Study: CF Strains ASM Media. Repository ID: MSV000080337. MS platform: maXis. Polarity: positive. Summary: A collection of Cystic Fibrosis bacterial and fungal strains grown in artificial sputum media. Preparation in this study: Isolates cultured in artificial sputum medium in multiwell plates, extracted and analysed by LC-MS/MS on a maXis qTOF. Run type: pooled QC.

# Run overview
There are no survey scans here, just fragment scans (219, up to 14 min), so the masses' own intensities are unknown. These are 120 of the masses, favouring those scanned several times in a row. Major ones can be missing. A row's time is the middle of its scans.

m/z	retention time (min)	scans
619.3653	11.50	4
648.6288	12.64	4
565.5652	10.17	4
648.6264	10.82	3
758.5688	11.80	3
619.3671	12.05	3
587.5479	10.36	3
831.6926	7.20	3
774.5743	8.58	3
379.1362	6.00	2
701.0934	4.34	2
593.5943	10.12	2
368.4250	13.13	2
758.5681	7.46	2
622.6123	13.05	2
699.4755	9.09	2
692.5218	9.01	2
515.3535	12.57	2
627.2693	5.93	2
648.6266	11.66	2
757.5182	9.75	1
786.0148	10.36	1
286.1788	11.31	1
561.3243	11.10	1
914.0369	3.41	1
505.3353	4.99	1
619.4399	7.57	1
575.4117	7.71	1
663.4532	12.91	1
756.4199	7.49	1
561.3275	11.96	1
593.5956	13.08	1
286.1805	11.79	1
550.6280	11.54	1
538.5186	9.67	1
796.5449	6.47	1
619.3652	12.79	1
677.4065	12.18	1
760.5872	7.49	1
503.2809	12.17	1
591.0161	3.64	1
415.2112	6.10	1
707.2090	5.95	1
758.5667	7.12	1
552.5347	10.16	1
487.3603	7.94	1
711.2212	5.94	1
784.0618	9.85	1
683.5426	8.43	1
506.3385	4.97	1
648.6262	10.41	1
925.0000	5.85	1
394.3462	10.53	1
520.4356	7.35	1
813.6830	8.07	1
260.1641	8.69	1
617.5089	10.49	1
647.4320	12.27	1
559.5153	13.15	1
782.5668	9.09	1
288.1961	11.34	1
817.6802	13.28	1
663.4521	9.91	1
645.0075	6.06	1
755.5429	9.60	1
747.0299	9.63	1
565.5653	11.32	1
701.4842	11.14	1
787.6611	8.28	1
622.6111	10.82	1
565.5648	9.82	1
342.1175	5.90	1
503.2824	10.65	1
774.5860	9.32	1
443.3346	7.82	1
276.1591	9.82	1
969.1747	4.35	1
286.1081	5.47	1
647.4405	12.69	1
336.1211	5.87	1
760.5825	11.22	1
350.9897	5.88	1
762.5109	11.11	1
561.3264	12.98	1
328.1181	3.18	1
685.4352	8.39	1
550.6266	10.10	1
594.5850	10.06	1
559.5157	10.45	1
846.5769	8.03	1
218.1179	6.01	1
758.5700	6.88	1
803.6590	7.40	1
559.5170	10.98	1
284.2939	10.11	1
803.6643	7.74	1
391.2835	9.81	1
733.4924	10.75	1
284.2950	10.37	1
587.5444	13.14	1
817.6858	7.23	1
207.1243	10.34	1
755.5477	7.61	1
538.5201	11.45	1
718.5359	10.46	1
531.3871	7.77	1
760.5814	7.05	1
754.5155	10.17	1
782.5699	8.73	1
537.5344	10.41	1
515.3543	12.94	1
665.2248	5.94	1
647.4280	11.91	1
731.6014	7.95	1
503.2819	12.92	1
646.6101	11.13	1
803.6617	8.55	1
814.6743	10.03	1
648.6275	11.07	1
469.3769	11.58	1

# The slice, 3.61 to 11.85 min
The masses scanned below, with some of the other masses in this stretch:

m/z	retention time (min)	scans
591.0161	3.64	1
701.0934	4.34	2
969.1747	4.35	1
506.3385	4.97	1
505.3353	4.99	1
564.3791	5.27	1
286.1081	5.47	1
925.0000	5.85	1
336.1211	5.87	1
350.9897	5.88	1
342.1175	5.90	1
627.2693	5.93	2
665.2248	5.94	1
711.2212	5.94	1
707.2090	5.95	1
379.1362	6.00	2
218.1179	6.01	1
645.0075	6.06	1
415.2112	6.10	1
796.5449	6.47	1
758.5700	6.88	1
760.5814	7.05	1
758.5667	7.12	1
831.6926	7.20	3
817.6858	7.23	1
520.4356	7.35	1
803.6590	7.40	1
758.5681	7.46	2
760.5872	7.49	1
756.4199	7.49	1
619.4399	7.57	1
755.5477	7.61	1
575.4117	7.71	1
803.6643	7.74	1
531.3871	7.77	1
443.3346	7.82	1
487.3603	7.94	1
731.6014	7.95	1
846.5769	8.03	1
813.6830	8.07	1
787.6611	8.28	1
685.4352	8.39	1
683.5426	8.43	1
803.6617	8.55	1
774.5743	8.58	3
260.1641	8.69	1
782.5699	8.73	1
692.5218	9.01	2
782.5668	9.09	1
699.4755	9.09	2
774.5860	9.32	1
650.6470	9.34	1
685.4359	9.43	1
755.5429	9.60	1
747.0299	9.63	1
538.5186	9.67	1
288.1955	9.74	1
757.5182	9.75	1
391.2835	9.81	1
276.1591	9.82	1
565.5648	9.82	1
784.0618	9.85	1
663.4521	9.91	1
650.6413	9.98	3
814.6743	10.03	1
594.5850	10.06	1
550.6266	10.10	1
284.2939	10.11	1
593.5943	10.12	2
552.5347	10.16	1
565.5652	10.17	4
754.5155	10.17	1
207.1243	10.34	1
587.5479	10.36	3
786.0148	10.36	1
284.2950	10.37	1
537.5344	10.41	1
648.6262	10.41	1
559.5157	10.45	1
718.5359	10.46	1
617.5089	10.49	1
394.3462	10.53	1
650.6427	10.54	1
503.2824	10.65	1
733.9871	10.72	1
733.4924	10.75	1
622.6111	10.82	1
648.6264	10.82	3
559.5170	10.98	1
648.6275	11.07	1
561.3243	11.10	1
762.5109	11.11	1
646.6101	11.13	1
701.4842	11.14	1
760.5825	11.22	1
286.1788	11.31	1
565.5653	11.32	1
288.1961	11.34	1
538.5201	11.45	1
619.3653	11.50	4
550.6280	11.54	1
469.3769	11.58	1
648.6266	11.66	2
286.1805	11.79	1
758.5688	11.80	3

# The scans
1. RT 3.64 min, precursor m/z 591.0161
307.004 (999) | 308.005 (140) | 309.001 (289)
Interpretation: Composition C20H18Cl2N8NaO4S2+; not identified further. Confidence 0.97. Likely class: Benzene and substituted derivatives.

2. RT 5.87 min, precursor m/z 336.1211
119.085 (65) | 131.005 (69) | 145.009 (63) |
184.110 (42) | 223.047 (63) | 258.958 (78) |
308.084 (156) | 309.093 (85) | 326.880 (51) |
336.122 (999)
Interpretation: Composition C18H19NNaO4+; not identified further. This scan alone may not settle the call.

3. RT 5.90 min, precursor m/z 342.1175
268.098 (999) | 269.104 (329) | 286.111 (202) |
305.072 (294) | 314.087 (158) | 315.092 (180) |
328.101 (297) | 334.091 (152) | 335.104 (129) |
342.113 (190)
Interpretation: Neutral losses: C2H4 to 314.087. Candidate ion formulas, none certain: C19H20NO3S+ 0.09.

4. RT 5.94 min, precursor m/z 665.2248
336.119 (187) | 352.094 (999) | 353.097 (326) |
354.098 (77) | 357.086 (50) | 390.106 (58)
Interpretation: Tentative composition C36H38KN2O8+. This ion alone may not settle the call. Confidence 0.84.
Assigned peaks: 336.119: C15H23KNO5+; 352.094: C18H19KNO4+

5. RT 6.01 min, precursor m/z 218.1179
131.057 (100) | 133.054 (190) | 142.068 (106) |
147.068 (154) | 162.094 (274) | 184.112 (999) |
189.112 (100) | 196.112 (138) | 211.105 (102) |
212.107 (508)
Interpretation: C13H16NO2+; most likely C13H15NO2 as [M+H]+. No structure assigned. Some main peaks are unassigned, so the spectrum may be mixed.

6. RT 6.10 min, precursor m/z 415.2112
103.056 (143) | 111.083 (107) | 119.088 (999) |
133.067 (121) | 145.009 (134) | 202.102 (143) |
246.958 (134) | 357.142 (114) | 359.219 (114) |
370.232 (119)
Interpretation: Composition C24H31O6+; not identified further. This scan alone may not settle the call. Some main peaks are unassigned, so the spectrum may be mixed.

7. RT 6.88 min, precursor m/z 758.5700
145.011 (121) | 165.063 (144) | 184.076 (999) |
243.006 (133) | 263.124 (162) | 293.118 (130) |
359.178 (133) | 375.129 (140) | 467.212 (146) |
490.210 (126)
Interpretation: C42H81NO8P+; most likely C42H80NO8P as [M+H]+. No structure assigned. Confidence 0.90. Likely class: Glycerophospholipids.
Assigned peaks: 184.076: C12H10NO+; 293.118: C19H17O3+

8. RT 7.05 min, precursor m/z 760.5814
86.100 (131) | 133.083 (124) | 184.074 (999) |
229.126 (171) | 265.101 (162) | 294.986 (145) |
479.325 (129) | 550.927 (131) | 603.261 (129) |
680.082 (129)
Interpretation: PC 34:1, C42H82NO8P, [M+H]+; phosphatidylcholine by its class-specific fragments.
Assigned peaks: 184.074: C5H15NO4P+

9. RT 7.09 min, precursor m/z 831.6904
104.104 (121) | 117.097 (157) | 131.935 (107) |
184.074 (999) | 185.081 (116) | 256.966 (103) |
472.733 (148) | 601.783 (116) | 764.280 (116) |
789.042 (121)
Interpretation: Tentative composition C47H96N2O7P+.
Assigned peaks: 184.074: C5H15NO4P+; 185.081: C9H13O4+

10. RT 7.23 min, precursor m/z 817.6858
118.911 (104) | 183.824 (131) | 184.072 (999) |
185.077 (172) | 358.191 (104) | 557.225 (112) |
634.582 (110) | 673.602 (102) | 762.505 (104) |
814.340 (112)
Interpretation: Tentative composition C46H94N2O7P+. This scan alone may not settle the call. Confidence 0.85.
Assigned peaks: 184.072: C5H15NO4P+

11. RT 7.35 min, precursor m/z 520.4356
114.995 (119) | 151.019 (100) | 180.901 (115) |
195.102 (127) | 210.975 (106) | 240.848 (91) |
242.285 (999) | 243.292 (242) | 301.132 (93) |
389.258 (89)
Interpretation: Tentative composition C32H58NO4+. Confidence 0.54.
Assigned peaks: 195.102: C11H15O3+; 242.285: C16H36N+

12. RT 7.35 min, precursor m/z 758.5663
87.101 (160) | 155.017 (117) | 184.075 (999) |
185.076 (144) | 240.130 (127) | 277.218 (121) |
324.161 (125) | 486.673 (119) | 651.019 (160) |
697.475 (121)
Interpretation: Fragments are those of a phosphatidylcholine. Mass fits PC 34:2, C42H80NO8P, as [M+H]+. Only the total of carbons and double bonds is known.
Assigned peaks: 184.075: C12H10NO+; 277.218: C18H29O2+; 324.161: C20H22NO3+

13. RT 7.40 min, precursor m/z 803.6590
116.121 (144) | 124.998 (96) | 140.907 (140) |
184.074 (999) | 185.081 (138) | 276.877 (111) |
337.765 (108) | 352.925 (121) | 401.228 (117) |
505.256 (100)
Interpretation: Tentative composition C45H92N2O7P+. This scan alone may not settle the call. Confidence 0.73.
Assigned peaks: 124.998: C4HN2O3+; 184.074: C5H15NO4P+; 185.081: C9H13O4+

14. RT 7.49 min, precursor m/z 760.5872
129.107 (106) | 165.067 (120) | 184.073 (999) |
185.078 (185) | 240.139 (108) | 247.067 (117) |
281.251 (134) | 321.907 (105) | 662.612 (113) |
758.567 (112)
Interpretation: [M+H]+ of PC 34:1, C42H82NO8P (rule-based lipid annotation).
Assigned peaks: 165.067: C6H14O3P+; 184.073: C5H15NO4P+; 240.139: C16H18NO+; 662.612: C42H80NO4+ (loss of H3PO4)

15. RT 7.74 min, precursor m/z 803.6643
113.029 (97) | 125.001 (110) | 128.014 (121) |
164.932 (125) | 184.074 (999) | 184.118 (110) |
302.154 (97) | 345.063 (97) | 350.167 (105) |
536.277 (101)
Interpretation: Tentative composition C45H92N2O7P+. Confidence 0.79.
Assigned peaks: 184.074: C5H15NO4P+

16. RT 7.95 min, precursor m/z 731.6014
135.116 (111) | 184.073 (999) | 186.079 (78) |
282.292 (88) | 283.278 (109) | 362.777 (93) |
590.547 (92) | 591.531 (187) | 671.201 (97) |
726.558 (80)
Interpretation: Composition C41H84N2O6P+; not identified further. This scan alone may not settle the call. Confidence 0.92.
Assigned peaks: 135.116: C10H15+; 184.073: C5H15NO4P+

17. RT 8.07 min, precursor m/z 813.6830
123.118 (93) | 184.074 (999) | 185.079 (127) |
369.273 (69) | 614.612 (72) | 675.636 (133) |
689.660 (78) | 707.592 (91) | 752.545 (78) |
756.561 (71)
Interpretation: C47H94N2O6P+; most likely C47H93N2O6P as [M+H]+. No structure assigned. Confidence 0.74. Likely class: Sphingolipids.
Assigned peaks: 184.074: C5H15NO4P+

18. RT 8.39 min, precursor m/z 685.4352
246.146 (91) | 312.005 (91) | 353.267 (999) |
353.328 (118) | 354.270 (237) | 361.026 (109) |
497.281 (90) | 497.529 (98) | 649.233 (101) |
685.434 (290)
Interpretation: Tentative composition C42H63NaO4P+. This ion alone may not settle the call.

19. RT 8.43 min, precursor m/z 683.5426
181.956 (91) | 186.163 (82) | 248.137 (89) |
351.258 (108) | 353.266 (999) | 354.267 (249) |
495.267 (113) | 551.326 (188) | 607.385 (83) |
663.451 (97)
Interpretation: Composition C38H76NaO8+; not identified further. This scan alone may not settle the call. Confidence 0.91.

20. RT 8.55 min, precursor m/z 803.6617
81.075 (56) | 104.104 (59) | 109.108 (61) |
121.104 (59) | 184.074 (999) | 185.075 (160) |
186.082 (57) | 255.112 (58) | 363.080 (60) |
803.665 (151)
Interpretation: Tentative composition C45H92N2O7P+. Confidence 0.74. Likely class: Glycerophospholipids.
Assigned peaks: 184.074: C5H15NO4P+; 803.665: C45H92N2O7P+ precursor

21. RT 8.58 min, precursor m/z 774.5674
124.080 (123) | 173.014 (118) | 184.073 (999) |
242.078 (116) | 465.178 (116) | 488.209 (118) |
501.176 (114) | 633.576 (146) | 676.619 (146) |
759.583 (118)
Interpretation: Tentative composition C42H81NO9P+. Confidence 0.66.
Assigned peaks: 184.073: C5H15NO4P+; 242.078: C7H17NO6P+

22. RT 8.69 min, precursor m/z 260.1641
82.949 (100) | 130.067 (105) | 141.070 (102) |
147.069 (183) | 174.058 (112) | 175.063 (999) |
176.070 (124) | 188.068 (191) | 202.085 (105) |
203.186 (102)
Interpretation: C16H22NO2+; most likely C16H21NO2 as [M+H]+. No structure assigned. Confidence 0.98.
Ranked candidates for C16H21NO2 [M+H]+: 0.43 2-heptyl-3-hydroxy-4(1H)-Quinolone, CCCCCCCc1nc2ccccc2c(O)c1O; 0.57 not listed
Assigned peaks: 141.070: C11H9+; 176.070: C10H10NO2+ (loss of C6H12); 202.085: C12H12NO2+ (loss of C4H10)

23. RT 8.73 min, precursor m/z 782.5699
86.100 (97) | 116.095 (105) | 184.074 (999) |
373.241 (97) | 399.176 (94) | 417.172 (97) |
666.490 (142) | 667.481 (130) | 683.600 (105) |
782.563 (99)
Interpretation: C44H81NO8P+; most likely C44H80NO8P as [M+H]+. No structure assigned. Confidence 0.87. Likely class: Glycerophospholipids.
Assigned peaks: 184.074: C5H15NO4P+; 782.563: C44H81NO8P+ precursor

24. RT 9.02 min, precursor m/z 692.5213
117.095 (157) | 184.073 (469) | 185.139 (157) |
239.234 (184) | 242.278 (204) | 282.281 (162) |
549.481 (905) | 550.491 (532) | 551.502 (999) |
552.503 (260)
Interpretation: Composition C37H75NO8P+; not identified further. Confidence 1.00. Likely class: Glycerophospholipids.
Assigned peaks: 184.073: C5H15NO4P+; 282.281: C18H36NO+; 551.502: C35H67O4+

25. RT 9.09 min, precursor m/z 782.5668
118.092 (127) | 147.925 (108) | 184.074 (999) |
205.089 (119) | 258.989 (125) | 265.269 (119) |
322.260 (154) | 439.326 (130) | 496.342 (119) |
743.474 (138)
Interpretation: Likely the lipid PC 36:4 (C44H80NO8P, [M+H]+). Confidence 0.74.
Assigned peaks: 184.074: C5H15NO4P+; 322.260: C16H36NO5+; 496.342: C24H51NO7P+

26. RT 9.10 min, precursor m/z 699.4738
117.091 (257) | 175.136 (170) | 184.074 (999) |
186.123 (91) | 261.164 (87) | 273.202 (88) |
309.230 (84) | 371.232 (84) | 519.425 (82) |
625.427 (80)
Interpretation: Tentative composition C37H68N2O8P+.
Assigned peaks: 117.091: C6H13O2+; 261.164: C20H21+; 625.427: C35H62O7P+ (loss of C2H6N2O)

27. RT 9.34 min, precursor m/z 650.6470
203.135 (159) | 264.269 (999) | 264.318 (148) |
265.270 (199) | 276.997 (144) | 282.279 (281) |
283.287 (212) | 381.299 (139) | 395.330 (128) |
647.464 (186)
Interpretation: ceramide; Cer 18:1;O2/24:0; C42H83NO3; [M+H]+.
Assigned peaks: 264.269: C18H34N+; 282.279: C18H36NO+

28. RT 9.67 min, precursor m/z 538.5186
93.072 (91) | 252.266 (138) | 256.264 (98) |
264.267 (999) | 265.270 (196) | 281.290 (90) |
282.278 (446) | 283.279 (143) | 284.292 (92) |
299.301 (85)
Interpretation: The fragments point to ceramide: Cer 18:1;O2/16:0, C34H67NO3, [M+H]+.
Assigned peaks: 256.264: C16H34NO+; 264.267: C18H34N+; 282.278: C18H36NO+

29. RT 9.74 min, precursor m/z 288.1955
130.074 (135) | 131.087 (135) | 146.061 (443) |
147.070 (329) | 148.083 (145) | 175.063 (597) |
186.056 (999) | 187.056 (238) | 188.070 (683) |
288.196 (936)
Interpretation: Composition C18H26NO2+; not identified further. This scan alone may not settle the call. Some main peaks are unassigned, so the spectrum may be mixed.

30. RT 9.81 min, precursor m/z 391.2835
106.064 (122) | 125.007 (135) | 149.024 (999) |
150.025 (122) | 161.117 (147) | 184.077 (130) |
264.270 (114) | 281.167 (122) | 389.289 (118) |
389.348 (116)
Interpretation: [M+H]+ of C24H38O4; a weak lead is Dioctyl Phthalate, CCCCCCCCOC(=O)c1ccccc1C(=O)OCCCCCCCC or something close to it. Some main peaks are unassigned, so the spectrum may be mixed.

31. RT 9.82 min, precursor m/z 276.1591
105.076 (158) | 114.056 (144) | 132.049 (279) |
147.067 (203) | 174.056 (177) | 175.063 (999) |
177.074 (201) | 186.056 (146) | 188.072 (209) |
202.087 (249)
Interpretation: C16H22NO3+; most likely C16H21NO3 as [M+H]+. No structure assigned.

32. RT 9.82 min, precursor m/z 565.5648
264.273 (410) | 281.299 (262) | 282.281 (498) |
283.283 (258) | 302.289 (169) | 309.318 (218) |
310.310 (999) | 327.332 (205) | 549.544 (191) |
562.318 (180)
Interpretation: Tentative composition C36H73N2O2+. Some main peaks are unassigned, so the spectrum may be mixed.

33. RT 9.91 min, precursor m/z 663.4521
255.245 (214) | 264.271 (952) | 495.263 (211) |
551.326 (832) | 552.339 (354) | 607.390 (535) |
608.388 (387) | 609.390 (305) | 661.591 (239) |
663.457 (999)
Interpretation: Tentative composition C42H64O4P+. Some main peaks are unassigned, so the spectrum may be mixed.

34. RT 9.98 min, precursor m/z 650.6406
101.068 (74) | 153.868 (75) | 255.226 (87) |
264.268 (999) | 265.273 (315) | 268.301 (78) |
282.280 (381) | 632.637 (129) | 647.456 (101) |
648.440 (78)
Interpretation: C42H84NO3+; most likely C42H83NO3 as [M+H]+. No structure assigned. Confidence 0.74. Likely class: Sphingolipids.
Assigned peaks: 264.268: C18H34N+; 268.301: C18H38N+; 282.280: C18H36NO+; 632.637: C42H82NO2+ (loss of H2O)

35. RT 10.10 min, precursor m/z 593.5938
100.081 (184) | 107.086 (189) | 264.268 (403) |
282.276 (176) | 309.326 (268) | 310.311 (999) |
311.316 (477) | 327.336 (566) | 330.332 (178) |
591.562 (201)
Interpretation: Tentative composition C38H77N2O2+. This scan alone may not settle the call. Some main peaks are unassigned, so the spectrum may be mixed.

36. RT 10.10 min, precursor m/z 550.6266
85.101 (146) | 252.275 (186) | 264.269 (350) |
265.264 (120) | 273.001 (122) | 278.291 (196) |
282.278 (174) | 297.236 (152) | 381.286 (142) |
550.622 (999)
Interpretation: Low-mass fragments fit 85.101 C6H13+.

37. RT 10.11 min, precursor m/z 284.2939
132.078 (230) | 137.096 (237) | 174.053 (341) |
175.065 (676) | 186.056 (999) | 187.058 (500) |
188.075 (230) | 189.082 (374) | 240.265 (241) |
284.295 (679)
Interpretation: Tentative composition C18H38NO+. This scan alone may not settle the call. Some main peaks are unassigned, so the spectrum may be mixed.

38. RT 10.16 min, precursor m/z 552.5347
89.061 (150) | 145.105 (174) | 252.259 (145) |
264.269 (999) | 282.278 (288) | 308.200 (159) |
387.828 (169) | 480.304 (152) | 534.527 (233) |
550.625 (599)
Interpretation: [M+H]+ of Cer 18:1;O2/17:0, C35H69NO3 (rule-based lipid annotation).
Assigned peaks: 264.269: C18H34N+; 282.278: C18H36NO+; 534.527: C35H68NO2+ (loss of H2O)

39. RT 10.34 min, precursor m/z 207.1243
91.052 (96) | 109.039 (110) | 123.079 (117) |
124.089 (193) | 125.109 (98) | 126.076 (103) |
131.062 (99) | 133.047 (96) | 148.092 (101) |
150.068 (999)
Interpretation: Candidate ion formulas, none certain: C10H15N4O+ 0.19.

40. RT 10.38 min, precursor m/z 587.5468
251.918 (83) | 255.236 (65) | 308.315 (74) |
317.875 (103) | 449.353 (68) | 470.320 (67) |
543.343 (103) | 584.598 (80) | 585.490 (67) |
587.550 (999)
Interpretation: Composition C36H72N2NaO2+; not identified further. This ion alone may not settle the call.

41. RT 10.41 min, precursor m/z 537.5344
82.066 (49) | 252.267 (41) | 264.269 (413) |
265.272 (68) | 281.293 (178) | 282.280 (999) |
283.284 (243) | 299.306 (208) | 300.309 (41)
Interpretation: Tentative composition C34H69N2O2+. Confidence 0.63.
Ranked candidates for C34H68N2O2 [M+H]+: 0.33 N-[2-(hexadecanoylamino)ethyl]hexadecanamide, CCCCCCCCCCCCCCCC(=O)NCCNC(=O)CCCCCCCCCCCCCCC; 0.04 N-(2-aminoethyl)-N-hexadecanoylhexadecanamide, CCCCCCCCCCCCCCCC(=O)N(CCN)C(=O)CCCCCCCCCCCCCCC; 0.63 not listed
Assigned peaks: 82.066: C5H8N+; 252.267: C17H34N+; 264.269: C18H34N+; 281.293: C18H37N2+; 282.280: C18H36NO+; 299.306: C18H39N2O+

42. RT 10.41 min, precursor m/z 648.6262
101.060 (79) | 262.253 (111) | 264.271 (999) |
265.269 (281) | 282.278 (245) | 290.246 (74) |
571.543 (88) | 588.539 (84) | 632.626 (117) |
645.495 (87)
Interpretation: Level 3: Cer 18:1;O2/24:1 | C42H81NO3 | [M+H]+.
Assigned peaks: 101.060: C5H9O2+; 262.253: C18H32N+; 282.278: C18H36NO+; 290.246: C19H32NO+; 571.543: C39H71O2+

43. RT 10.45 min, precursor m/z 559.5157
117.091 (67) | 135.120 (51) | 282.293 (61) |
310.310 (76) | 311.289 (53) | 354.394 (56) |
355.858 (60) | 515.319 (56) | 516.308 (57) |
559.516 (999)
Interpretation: Tentative composition C34H68N2NaO2+. This ion alone may not settle the call.

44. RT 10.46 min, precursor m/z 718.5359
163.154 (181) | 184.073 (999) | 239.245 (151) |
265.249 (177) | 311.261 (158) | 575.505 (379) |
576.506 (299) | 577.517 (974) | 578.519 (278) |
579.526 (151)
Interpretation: Composition C39H77NO8P+; not identified further. Confidence 0.96. Likely class: Glycerophospholipids.
Assigned peaks: 184.073: C5H15NO4P+; 575.505: C37H67O4+; 577.517: C37H69O4+

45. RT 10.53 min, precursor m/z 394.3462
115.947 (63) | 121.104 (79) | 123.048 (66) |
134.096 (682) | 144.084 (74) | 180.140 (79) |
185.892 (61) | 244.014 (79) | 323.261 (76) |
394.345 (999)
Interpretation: [M+H]+ of C28H43N; a weak lead is DODPA, CC(C)(C)CC(C)(C)c1ccc(Nc2ccc(C(C)(C)CC(C)(C)C)cc2)cc1 or something close to it. Confidence 0.69. Likely class: Benzene and substituted derivatives.
Ranked candidates for C28H43N [M+H]+: 0.43 DODPA, CC(C)(C)CC(C)(C)c1ccc(Nc2ccc(C(C)(C)CC(C)(C)C)cc2)cc1; 0.05 CC(C)CCC(C)(C)c1ccc(Nc2ccc(C(C)(C)CC(C)(C)C)cc2)cc1; 0.52 not listed
Assigned peaks: 134.096: C9H12N+; 394.345: C28H44N+ precursor

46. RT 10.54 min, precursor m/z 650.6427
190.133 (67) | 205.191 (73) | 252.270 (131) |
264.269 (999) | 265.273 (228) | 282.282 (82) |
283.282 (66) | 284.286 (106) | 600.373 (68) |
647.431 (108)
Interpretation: Level 3: Cer 18:1;O2/24:0 | C42H83NO3 | [M+H]+.
Assigned peaks: 252.270: C17H34N+; 264.269: C18H34N+

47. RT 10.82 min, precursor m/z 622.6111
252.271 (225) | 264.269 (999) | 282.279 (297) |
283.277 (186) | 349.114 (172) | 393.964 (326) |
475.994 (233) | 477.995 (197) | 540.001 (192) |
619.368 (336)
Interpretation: Level 3: Cer 18:1;O2/22:0 | C40H79NO3 | [M+H]+.
Assigned peaks: 252.271: C17H34N+; 264.269: C18H34N+; 282.279: C18H36NO+

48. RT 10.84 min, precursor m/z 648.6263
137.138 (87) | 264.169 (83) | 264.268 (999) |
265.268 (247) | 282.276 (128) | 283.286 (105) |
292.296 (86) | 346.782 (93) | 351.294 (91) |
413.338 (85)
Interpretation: Cer 18:1;O2/24:1, C42H81NO3, [M+H]+; ceramide by its class-specific fragments.
Assigned peaks: 264.268: C18H34N+

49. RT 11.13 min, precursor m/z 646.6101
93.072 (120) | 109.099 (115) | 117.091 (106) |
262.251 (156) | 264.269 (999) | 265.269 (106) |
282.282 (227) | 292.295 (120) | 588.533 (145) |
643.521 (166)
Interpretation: Level 3: Cer 18:1;O2/24:2 | C42H79NO3 | [M+H]+.
Assigned peaks: 117.091: C6H13O2+; 262.251: C18H32N+; 264.269: C18H34N+; 588.533: C38H70NO3+ (loss of C4H10)

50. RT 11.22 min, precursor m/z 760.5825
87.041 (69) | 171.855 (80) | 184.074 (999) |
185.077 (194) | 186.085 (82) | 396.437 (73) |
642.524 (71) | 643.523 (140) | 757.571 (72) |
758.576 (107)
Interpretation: Composition C42H83NO8P+; not identified further. Confidence 1.00. Likely class: Glycerophospholipids.
Assigned peaks: 184.074: C5H15NO4P+; 642.524: C37H73NO5P+; 643.523: C41H72O3P+

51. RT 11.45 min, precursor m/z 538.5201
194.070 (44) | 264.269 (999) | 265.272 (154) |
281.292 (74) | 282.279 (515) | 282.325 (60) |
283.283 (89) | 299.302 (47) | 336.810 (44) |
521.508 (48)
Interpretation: [M+H]+ of Cer 18:1;O2/16:0, C34H67NO3 (rule-based lipid annotation).
Assigned peaks: 264.269: C18H34N+; 282.279: C18H36NO+

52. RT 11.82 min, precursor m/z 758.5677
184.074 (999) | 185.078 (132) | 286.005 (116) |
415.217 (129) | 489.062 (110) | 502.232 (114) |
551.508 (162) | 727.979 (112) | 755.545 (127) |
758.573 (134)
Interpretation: Level 3: PC 34:2 | C42H80NO8P | [M+H]+.
Assigned peaks: 551.508: C35H67O4+; 758.573: C42H81NO8P+ precursor

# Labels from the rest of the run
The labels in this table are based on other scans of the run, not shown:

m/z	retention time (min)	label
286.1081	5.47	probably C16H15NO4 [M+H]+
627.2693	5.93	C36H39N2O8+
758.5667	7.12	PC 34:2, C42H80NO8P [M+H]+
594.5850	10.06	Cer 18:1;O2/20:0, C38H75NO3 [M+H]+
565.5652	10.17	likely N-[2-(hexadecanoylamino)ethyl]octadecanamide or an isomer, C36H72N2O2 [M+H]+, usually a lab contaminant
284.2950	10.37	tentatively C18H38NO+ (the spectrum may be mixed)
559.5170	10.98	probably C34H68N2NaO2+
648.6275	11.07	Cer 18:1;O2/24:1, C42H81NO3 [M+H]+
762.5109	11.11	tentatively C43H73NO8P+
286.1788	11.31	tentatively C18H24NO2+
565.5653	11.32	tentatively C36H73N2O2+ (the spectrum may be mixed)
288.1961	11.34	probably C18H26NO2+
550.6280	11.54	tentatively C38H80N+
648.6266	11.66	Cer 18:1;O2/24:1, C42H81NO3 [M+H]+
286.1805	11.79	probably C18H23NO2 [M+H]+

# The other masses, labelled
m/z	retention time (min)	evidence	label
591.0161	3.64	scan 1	C20H18Cl2N8NaO4S2+
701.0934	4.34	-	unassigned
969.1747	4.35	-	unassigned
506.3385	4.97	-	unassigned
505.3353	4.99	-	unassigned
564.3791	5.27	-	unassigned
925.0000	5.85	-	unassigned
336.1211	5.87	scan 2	probably C18H19NNaO4+
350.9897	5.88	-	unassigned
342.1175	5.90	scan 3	unassigned
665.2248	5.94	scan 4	tentatively C36H38KN2O8+
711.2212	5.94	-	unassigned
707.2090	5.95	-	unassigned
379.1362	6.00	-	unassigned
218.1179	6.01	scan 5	probably C13H15NO2 [M+H]+ (the spectrum may be mixed)
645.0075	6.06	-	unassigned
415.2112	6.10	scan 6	probably C24H31O6+ (the spectrum may be mixed)
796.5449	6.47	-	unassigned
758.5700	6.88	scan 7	probably C42H80NO8P [M+H]+
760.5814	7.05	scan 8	PC 34:1, C42H82NO8P [M+H]+
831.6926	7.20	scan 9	tentatively C47H96N2O7P+
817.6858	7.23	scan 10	tentatively C46H94N2O7P+
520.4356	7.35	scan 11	tentatively C32H58NO4+
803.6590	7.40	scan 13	tentatively C45H92N2O7P+
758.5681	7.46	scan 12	PC 34:2, C42H80NO8P [M+H]+
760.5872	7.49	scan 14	PC 34:1, C42H82NO8P [M+H]+
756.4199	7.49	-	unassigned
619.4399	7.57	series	probably a PEG-type polymer or detergent, one of a series with steps of C2H4O
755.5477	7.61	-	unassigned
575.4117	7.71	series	probably a PEG-type polymer or detergent, one of a series with steps of C2H4O
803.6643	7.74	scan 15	tentatively C45H92N2O7P+
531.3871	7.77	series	probably a PEG-type polymer or detergent, one of a series with steps of C2H4O
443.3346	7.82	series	probably a PEG-type polymer or detergent, one of a series with steps of C2H4O
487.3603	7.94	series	probably a PEG-type polymer or detergent, one of a series with steps of C2H4O
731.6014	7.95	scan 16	probably C41H84N2O6P+
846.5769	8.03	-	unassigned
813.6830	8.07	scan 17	probably C47H93N2O6P [M+H]+
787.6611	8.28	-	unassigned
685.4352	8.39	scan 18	tentatively C42H63NaO4P+
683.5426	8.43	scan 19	probably C38H76NaO8+
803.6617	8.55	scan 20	tentatively C45H92N2O7P+
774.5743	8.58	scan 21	tentatively C42H81NO9P+
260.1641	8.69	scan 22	probably C16H21NO2 [M+H]+
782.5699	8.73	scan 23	probably C44H80NO8P [M+H]+
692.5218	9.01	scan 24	C37H75NO8P+
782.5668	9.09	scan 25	likely PC 36:4, C44H80NO8P [M+H]+
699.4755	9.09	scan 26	tentatively C37H68N2O8P+
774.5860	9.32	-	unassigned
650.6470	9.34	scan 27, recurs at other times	Cer 18:1;O2/24:0, C42H83NO3 [M+H]+ (perhaps background, or a peak's tail)
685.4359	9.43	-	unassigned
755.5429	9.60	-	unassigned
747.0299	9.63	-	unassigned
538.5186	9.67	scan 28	Cer 18:1;O2/16:0, C34H67NO3 [M+H]+
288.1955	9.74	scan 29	probably C18H26NO2+ (the spectrum may be mixed)
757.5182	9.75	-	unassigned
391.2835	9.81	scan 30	tentatively Dioctyl Phthalate or an isomer, C24H38O4 [M+H]+ (the spectrum may be mixed), usually a lab contaminant
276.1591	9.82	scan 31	probably C16H21NO3 [M+H]+
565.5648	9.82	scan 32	tentatively C36H73N2O2+ (the spectrum may be mixed)
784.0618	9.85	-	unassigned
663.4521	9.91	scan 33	tentatively C42H64O4P+ (the spectrum may be mixed)
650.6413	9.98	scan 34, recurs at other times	probably C42H83NO3 [M+H]+ (perhaps background, or a peak's tail)
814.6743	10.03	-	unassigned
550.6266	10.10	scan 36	unassigned
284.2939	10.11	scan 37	tentatively C18H38NO+ (the spectrum may be mixed)
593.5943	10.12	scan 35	tentatively C38H77N2O2+ (the spectrum may be mixed)
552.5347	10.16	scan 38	Cer 18:1;O2/17:0, C35H69NO3 [M+H]+
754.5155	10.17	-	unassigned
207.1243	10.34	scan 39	unassigned
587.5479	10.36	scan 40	probably C36H72N2NaO2+
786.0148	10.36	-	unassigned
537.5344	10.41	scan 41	tentatively C34H69N2O2+
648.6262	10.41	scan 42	Cer 18:1;O2/24:1, C42H81NO3 [M+H]+
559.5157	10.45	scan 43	tentatively C34H68N2NaO2+
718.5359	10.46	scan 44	C39H77NO8P+
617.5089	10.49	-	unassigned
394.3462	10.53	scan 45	tentatively DODPA or an isomer, C28H43N [M+H]+, usually a lab contaminant
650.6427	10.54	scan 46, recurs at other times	Cer 18:1;O2/24:0, C42H83NO3 [M+H]+ (perhaps background, or a peak's tail)
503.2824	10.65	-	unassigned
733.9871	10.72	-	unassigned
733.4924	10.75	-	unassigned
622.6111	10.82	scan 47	Cer 18:1;O2/22:0, C40H79NO3 [M+H]+
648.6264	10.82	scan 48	Cer 18:1;O2/24:1, C42H81NO3 [M+H]+
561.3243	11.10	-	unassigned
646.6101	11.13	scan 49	Cer 18:1;O2/24:2, C42H79NO3 [M+H]+
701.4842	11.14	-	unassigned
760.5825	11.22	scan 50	C42H83NO8P+
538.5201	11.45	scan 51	Cer 18:1;O2/16:0, C34H67NO3 [M+H]+
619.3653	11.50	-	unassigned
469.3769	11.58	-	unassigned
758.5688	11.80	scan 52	PC 34:2, C42H80NO8P [M+H]+